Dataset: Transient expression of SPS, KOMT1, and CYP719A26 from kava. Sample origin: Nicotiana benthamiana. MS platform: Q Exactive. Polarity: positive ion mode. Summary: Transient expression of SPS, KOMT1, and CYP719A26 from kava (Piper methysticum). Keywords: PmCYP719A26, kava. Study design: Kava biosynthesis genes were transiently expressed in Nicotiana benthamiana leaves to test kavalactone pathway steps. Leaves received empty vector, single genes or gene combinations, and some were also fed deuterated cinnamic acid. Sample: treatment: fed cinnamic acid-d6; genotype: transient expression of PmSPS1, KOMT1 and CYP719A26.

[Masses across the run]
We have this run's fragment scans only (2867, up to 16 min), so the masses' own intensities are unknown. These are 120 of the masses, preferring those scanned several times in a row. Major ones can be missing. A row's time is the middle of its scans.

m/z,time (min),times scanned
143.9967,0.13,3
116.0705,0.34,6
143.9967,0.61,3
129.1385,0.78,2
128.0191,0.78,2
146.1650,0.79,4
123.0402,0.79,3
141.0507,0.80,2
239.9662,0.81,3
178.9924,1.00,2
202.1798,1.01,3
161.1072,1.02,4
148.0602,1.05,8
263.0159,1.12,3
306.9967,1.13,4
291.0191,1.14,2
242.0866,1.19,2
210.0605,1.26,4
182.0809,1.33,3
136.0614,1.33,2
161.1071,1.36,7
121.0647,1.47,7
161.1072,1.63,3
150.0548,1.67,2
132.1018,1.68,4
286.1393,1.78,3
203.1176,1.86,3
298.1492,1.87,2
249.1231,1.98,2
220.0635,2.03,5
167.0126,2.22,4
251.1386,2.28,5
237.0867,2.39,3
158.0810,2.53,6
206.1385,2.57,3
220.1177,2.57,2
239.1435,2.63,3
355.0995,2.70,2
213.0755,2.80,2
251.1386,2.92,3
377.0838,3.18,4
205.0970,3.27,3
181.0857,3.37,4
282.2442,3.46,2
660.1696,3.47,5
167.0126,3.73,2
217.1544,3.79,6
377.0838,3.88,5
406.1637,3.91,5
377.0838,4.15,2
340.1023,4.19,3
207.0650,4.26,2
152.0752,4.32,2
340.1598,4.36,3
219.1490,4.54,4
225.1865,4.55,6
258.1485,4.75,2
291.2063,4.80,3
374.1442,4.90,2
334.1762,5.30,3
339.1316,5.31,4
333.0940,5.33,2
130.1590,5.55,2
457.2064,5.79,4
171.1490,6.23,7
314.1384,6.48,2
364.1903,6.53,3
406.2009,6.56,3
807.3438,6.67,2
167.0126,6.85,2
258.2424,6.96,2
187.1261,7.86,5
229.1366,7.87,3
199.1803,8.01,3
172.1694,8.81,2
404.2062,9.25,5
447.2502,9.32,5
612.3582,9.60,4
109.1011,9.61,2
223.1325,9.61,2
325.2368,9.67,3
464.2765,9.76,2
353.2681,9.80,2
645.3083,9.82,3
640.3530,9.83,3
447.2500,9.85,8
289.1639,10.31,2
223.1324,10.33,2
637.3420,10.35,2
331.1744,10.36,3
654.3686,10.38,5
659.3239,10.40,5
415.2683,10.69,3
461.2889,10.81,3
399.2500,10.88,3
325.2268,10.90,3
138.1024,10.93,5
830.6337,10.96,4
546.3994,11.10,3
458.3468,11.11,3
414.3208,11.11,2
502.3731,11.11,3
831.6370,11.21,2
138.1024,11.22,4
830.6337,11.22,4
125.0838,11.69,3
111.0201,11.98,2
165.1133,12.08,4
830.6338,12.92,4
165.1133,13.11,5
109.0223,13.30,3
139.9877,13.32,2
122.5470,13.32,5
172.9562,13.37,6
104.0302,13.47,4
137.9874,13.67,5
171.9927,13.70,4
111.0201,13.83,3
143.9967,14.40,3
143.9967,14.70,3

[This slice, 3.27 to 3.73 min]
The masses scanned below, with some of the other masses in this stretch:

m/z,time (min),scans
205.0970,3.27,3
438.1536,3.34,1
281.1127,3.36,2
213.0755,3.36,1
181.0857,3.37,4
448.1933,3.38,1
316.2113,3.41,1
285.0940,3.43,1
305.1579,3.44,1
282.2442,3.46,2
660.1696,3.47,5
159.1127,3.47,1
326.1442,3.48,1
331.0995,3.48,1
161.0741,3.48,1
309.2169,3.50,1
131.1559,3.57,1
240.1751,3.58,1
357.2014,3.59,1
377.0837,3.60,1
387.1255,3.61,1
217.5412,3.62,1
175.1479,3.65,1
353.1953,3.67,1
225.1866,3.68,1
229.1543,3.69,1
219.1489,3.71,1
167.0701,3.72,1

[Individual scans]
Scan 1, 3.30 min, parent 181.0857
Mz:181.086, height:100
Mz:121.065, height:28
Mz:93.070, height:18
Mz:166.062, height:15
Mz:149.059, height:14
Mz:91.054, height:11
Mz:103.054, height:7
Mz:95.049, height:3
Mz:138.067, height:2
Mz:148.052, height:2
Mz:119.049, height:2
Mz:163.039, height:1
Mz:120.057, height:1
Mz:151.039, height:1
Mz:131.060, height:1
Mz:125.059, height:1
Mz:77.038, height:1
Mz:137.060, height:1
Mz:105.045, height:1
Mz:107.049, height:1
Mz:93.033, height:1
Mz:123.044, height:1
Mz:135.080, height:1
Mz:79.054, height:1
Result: Composition C10H13O3+; not identified further.
Assigned peaks: 181.086 C10H13O3+ (precursor) | 166.062 C9H10O3+• | 151.039 C8H7O3+ (C2H6 lost) | 149.059 C9H9O2+ (CH4O lost) | 125.059 C7H9O2+ (C3H4O lost) | 121.065 C8H9O+ (C2H4O2 lost) | 119.049 C8H7O+ (C2H6O2 lost) | 103.054 C8H7+ (C2H6O3 lost) | 95.049 C6H7O+ (C4H6O2 lost) | 93.070 C7H9+ (C3H4O3 lost) | 91.054 C7H7+ (C3H6O3 lost) | 77.038 C6H5+ (C4H8O3 lost)
Candidates for C10H14O4 [M+H-H2O]+, with the chance of each: 1-(4-hydroxy-3,5-dimethoxyphenyl)ethanol, COc1cc(C(C)O)cc(OC)c1O (18%) | 4-(2-hydroxyethyl)-2,6-dimethoxyphenol, COc1cc(CCO)cc(OC)c1O (4%) | other (78%)

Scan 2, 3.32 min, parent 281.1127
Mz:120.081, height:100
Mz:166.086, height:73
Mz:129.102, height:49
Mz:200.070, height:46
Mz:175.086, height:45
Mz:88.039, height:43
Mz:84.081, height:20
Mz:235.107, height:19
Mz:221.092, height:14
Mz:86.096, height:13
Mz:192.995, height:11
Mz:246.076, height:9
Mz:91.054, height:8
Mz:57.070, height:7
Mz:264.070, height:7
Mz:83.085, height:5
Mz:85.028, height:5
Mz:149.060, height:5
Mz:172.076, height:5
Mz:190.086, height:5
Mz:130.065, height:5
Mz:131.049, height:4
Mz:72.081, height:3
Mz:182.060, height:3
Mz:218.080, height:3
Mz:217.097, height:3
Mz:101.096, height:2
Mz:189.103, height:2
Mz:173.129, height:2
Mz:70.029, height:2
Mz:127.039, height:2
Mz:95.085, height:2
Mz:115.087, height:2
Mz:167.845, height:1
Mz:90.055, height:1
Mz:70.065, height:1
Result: Tentative: Asp-Phe (C13H16N2O5, [M+H]+), c1(CC(NC(=O)C(N)CC(=O)O)C(=O)O)ccccc1, or a close isomer.
Assigned peaks: 246.076 C13H12NO4+ (H2O + NH3 lost) | 235.107 C12H15N2O3+ (CH2O2 lost) | 221.092 C11H13N2O3+ (C2H4O2 lost) | 218.080 C12H12NO3+ (CH5NO2 lost) | 217.097 C12H13N2O2+ (CH2O2 + H2O lost) | 200.070 C12H10NO2+ | 190.086 C11H12NO2+ (C2H5NO3 lost) | 189.103 C11H13N2O+ (C2H4O4 lost) | 182.060 C12H8NO+ | 175.086 C10H11N2O+ (C3H6O4 lost) | 172.076 C11H10NO+ (C2H7NO4 lost) | 166.086 C9H12NO2+ (C4H5NO3 lost) | 149.060 C9H9O2+ (C4H8N2O3 lost) | 131.049 C9H7O+ (C4H10N2O4 lost) | 130.065 C9H8N+ (C4H9NO5 lost) | 120.081 C8H10N+ (C5H7NO5 lost) | 91.054 C7H7+ (C6H10N2O5 lost) | 88.039 C3H6NO2+ (C10H11NO3 lost) | 70.029 C3H4NO+

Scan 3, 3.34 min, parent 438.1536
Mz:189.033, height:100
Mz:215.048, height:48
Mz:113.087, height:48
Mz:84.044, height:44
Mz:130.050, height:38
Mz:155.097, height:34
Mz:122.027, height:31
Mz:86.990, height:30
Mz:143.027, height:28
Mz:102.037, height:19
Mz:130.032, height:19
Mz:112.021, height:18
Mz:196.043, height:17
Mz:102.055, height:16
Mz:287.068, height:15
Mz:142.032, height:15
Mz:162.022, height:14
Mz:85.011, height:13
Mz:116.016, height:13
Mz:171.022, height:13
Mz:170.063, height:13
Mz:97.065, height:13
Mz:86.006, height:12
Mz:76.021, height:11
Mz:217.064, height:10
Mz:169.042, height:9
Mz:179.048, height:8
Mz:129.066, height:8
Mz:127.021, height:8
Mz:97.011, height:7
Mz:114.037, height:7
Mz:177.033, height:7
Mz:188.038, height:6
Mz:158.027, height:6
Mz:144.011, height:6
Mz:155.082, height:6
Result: Likely formula C16H27N3O9S ([M+H]+, ion C16H28N3O9S+).
Assigned peaks: 287.068 C11H15N2O5S+ (C5H13NO4 lost) | 196.043 C9H10NO2S+ | 188.038 C7H10NO3S+ | 170.063 C8H12NOS+ | 169.042 C7H9N2OS+ | 162.022 C5H8NO3S+ | 158.027 C6H8NO2S+ | 155.082 C7H11N2O2+ | 144.011 C5H6NO2S+ | 143.027 C5H7N2OS+ | 142.032 C6H8NOS+ | 130.050 C5H8NO3+ | 130.032 C5H8NOS+ | 129.066 C5H9N2O2+ | 127.021 C6H7OS+ | 122.027 C3H8NO2S+ | 116.016 C4H6NOS+ | 114.037 C5H8NS+ | 112.021 C5H6NS+ | 102.055 C4H8NO2+ | 102.037 C4H8NS+ | 97.065 C6H9O+ | 97.011 C5H5S+ | 86.990 C3H3OS+ | 86.006 C3H4NS+ | 85.011 C4H5S+ | 84.044 C4H6NO+ | 76.021 C2H6NS+

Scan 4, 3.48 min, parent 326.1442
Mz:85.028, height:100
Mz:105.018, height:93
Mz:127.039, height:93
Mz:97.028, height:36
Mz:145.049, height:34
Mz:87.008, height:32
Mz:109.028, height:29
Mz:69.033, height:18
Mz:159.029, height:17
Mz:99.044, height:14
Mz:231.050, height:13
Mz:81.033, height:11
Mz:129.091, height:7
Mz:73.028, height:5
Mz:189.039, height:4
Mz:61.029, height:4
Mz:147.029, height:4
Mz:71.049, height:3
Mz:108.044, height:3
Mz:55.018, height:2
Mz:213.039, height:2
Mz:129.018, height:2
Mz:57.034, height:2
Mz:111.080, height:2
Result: Likely formula C12H20O9 ([M+NH4]+, ion C12H24NO9+).
Assigned peaks: 231.050 C9H11O7+ | 159.029 C6H7O5+ | 145.049 C6H9O4+ (C6H15NO5 lost) | 129.091 C7H13O2+ (C5H11NO7 lost) | 127.039 C6H7O3+ | 109.028 C6H5O2+ | 105.018 C3H5O4+ | 99.044 C5H7O2+ | 97.028 C5H5O2+ | 87.008 C3H3O3+ | 85.028 C4H5O2+ | 81.033 C5H5O+ | 73.028 C3H5O2+ | 69.033 C4H5O+ | 61.029 C2H5O2+
Candidates for C12H20O9 [M+NH4]+, with the chance of each: CC(C)OC1OC(COC(=O)CC(=O)O)C(O)C(O)C1O (in silico) (15%) | CCCOC1OC(COC(=O)CC(=O)O)C(O)C(O)C1O (in silico) (7%) | other (78%)

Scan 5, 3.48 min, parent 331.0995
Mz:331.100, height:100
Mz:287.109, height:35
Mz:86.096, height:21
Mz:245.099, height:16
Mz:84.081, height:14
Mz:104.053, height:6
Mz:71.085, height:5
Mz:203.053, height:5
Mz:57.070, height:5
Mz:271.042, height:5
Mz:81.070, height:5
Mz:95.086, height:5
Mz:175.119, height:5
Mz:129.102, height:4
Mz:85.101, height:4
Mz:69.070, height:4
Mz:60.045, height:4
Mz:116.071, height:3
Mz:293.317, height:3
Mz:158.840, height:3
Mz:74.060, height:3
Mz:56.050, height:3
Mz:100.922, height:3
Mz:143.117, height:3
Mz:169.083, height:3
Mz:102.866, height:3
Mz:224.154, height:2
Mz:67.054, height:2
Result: Comes out with scan 4, and the two masses fit one molecule, C12H20O9, as [M+NH4]+ there and [M+Na]+ here. Going by this scan only: Losses from the precursor: CO2 to 287.109, C3H2O3 to 245.099. By mass alone: 129.102 C6H13N2O+, 116.071 C5H10NO2+, 95.086 C7H11+, 86.096 C5H12N+, 85.101 C6H13+, 84.081 C5H10N+, 81.070 C6H9+, 74.060 C3H8NO+, 71.085 C5H11+, 69.070 C5H9+, 67.054 C5H7+, 60.045 C2H6NO+, 57.070 C4H9+, 56.050 C3H6N+. Tentative formulas, best first: C10H15N6O7+, score 0.19. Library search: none.

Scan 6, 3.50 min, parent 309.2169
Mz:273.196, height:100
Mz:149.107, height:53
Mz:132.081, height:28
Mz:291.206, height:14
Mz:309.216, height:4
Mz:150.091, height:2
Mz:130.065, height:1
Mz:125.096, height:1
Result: Likely formula C17H28N2O3 ([M+H]+, ion C17H29N2O3+). Likely class: Pyridines and derivatives.
Assigned peaks: 309.216 C17H29N2O3+ (precursor) | 291.206 C17H27N2O2+ (H2O lost) | 273.196 C17H25N2O+ (2 H2O lost) | 149.107 C9H13N2+ (C8H16O3 lost) | 132.081 C9H10N+ (C8H19NO3 lost)

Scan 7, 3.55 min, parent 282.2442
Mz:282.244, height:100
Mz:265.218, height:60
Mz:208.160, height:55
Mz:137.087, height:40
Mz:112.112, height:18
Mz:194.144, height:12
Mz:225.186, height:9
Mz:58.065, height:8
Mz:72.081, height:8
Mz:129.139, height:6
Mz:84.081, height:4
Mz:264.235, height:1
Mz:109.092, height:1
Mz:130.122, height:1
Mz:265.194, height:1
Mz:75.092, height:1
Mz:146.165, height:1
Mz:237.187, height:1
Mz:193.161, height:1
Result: Losses from the precursor: NH3 to 265.218. By mass alone: 112.112 C7H14N+, 84.081 C5H10N+, 72.081 C4H10N+, 58.065 C3H8N+. No formula scored well. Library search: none.

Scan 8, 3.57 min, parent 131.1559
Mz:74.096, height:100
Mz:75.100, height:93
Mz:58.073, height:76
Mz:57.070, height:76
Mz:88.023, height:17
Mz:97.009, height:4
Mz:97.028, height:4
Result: By mass alone: 74.096 C4H12N+, 57.070 C4H9+. No formula scored well. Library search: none.

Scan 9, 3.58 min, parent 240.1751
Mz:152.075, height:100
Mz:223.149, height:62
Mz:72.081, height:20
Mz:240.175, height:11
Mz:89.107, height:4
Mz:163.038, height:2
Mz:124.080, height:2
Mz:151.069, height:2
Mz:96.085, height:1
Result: Losses from the precursor: NH3 to 223.149. No formula scored well. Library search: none.

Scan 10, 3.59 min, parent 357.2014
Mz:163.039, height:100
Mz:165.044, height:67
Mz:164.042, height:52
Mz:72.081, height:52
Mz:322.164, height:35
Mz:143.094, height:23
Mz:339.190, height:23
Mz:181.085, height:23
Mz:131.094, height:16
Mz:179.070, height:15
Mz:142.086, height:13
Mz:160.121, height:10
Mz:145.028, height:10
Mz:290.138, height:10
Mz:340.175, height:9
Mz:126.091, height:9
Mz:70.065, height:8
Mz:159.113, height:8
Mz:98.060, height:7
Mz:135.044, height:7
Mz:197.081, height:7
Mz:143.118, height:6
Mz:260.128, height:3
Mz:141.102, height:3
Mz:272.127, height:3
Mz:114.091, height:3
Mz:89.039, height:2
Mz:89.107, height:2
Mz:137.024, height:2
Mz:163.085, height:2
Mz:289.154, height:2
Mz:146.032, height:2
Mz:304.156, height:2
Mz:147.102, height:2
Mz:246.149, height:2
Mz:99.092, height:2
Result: Best ion formula, uncertain: C17H29N2O6+.
Assigned peaks: 340.175 C17H26NO6+ (NH3 lost) | 322.164 C17H24NO5+ (H2O + NH3 lost) | 290.138 C16H20NO4+ | 197.081 C10H13O4+ (C7H16N2O2 lost) | 181.085 C10H13O3+ (C7H16N2O3 lost) | 179.070 C10H11O3+ (C7H18N2O3 lost) | 163.039 C9H7O3+ | 159.113 C7H15N2O2+ (C10H14O4 lost) | 145.028 C9H5O2+ | 143.118 C7H15N2O+ | 142.086 C7H12NO2+ | 135.044 C8H7O2+ | 126.091 C7H12NO+ | 98.060 C5H8NO+ | 72.081 C4H10N+ | 70.065 C4H8N+

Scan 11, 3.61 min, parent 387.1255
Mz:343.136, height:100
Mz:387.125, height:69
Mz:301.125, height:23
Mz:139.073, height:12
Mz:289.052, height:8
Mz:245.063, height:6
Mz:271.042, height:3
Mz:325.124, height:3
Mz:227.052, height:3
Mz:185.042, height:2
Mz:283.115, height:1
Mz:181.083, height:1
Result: Likely formula C15H24O10 ([M+Na]+, ion C15H24NaO10+).
Assigned peaks: 387.125 C15H24NaO10+ (precursor) | 343.136 C14H24NaO8+ (CO2 lost) | 301.125 C12H22NaO7+ (C3H2O3 lost) | 289.052 C9H14NaO9+ (C6H10O lost) | 245.063 C8H14NaO7+ (C7H10O3 lost) | 139.073 C6H12NaO2+

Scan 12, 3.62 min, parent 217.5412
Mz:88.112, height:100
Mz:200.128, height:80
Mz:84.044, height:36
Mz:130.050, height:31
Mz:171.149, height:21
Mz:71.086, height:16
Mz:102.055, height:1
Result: No formula scored well. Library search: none.

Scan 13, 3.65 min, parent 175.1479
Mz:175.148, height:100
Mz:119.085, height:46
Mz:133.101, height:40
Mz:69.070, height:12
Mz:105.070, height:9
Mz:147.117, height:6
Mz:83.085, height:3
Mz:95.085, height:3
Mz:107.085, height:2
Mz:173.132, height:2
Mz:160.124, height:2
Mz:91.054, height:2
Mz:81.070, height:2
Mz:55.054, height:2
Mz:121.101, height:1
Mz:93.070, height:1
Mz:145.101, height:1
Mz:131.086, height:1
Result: Composition C13H19+; not identified further.
Assigned peaks: 175.148 C13H19+ (precursor) | 147.117 C11H15+ (C2H4 lost) | 133.101 C10H13+ (C3H6 lost) | 119.085 C9H11+ (C4H8 lost) | 107.085 C8H11+ (C5H8 lost) | 105.070 C8H9+ (C5H10 lost) | 95.085 C7H11+ (C6H8 lost) | 83.085 C6H11+ (C7H8 lost) | 69.070 C5H9+ (C8H10 lost)
Candidates for C13H20O [M+H-H2O]+, with the chance of each: 2,5,5-trimethyl-1,3,6,7-tetrahydronaphthalen-2-ol, CC1(O)CC=C2C(=CCCC2(C)C)C1 (12%) | CC1=CC2=CC(O)CC(C)(C)C2CC1 (in silico) (3%) | other (85%)

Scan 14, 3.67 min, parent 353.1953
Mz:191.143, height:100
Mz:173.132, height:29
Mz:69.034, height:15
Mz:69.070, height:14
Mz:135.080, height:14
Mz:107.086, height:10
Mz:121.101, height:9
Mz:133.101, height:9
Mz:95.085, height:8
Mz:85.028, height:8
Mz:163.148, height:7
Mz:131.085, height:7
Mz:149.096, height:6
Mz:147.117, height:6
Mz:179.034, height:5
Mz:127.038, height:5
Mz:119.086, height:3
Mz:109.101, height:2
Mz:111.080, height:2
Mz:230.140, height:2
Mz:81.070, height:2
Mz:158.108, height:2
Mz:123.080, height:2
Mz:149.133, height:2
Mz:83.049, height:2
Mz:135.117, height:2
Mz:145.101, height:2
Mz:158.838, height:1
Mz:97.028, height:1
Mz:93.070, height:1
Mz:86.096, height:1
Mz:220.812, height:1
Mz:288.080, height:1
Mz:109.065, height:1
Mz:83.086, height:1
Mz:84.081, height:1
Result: Composition C19H29O6+; not identified further.
Assigned peaks: 191.143 C13H19O+ (C6H10O5 lost) | 179.034 C9H7O4+ (C10H22O2 lost) | 173.132 C13H17+ (C6H12O6 lost) | 163.148 C12H19+ (C7H10O6 lost) | 149.096 C10H13O+ | 147.117 C11H15+ | 135.080 C9H11O+ | 133.101 C10H13+ | 131.085 C10H11+ | 127.038 C6H7O3+ | 121.101 C9H13+ | 107.086 C8H11+ | 95.085 C7H11+ | 85.028 C4H5O2+ | 69.070 C5H9+ | 69.034 C4H5O+

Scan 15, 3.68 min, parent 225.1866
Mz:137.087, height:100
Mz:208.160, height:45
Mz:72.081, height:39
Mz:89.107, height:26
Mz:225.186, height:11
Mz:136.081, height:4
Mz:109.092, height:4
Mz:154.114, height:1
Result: Losses from the precursor: NH3 to 208.160. No formula scored well. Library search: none.

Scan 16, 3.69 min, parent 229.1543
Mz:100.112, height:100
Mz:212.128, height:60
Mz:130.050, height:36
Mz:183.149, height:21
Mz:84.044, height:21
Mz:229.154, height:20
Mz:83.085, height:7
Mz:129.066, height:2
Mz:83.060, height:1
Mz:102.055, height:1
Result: Likely formula C11H20N2O3 ([M+H]+, ion C11H21N2O3+).
Assigned peaks: 229.154 C11H21N2O3+ (precursor) | 212.128 C11H18NO3+ (NH3 lost) | 183.149 C10H19N2O+ (CH2O2 lost) | 130.050 C5H8NO3+ (C6H13N lost) | 100.112 C6H14N+ (C5H7NO3 lost) | 84.044 C4H6NO+ (C7H15NO2 lost) | 83.085 C6H11+ (C5H10N2O3 lost)
Candidates for C11H20N2O3 [M+H]+, with the chance of each: 2-amino-5-(cyclohexylamino)-5-oxopentanoic acid, NC(CCC(=O)NC1CCCCC1)C(=O)O (49%) | other (51%)

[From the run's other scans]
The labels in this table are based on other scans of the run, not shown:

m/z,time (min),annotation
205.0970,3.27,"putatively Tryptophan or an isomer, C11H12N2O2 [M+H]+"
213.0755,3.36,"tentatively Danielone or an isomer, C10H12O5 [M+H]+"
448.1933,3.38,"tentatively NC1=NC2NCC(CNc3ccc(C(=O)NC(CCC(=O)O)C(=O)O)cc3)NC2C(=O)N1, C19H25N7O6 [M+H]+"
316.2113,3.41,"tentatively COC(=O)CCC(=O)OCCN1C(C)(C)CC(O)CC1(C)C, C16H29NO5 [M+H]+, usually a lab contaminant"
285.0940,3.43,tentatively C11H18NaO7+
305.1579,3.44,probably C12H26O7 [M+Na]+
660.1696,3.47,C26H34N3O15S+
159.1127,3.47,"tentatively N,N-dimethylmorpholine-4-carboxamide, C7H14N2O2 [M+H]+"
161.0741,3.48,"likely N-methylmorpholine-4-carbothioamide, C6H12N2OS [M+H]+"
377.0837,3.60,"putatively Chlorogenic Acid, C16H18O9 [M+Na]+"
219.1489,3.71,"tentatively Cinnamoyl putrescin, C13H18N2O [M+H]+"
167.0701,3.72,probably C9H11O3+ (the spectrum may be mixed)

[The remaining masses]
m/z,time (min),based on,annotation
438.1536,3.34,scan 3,probably C16H27N3O9S [M+H]+
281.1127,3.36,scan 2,"tentatively Asp-Phe or an isomer, C13H16N2O5 [M+H]+"
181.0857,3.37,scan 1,C10H13O3+
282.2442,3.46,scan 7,not assigned
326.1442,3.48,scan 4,probably C12H20O9 [M+NH4]+
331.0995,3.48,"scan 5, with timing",probably [M+Na]+ of the molecule that gives 326.1442 (C12H20O9)
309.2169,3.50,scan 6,probably C17H28N2O3 [M+H]+
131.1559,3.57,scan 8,not assigned
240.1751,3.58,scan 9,not assigned
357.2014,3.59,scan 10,tentatively C17H29N2O6+
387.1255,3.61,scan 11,probably C15H24O10 [M+Na]+
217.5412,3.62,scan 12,not assigned
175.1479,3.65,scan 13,C13H19+
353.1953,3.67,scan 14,C19H29O6+
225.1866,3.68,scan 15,not assigned
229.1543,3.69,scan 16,probably C11H20N2O3 [M+H]+

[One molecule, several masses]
- At 3.48 min, 2 masses probably come from one molecule, C12H20O9: 326.1442 [M+NH4]+ and 331.0995 [M+Na]+.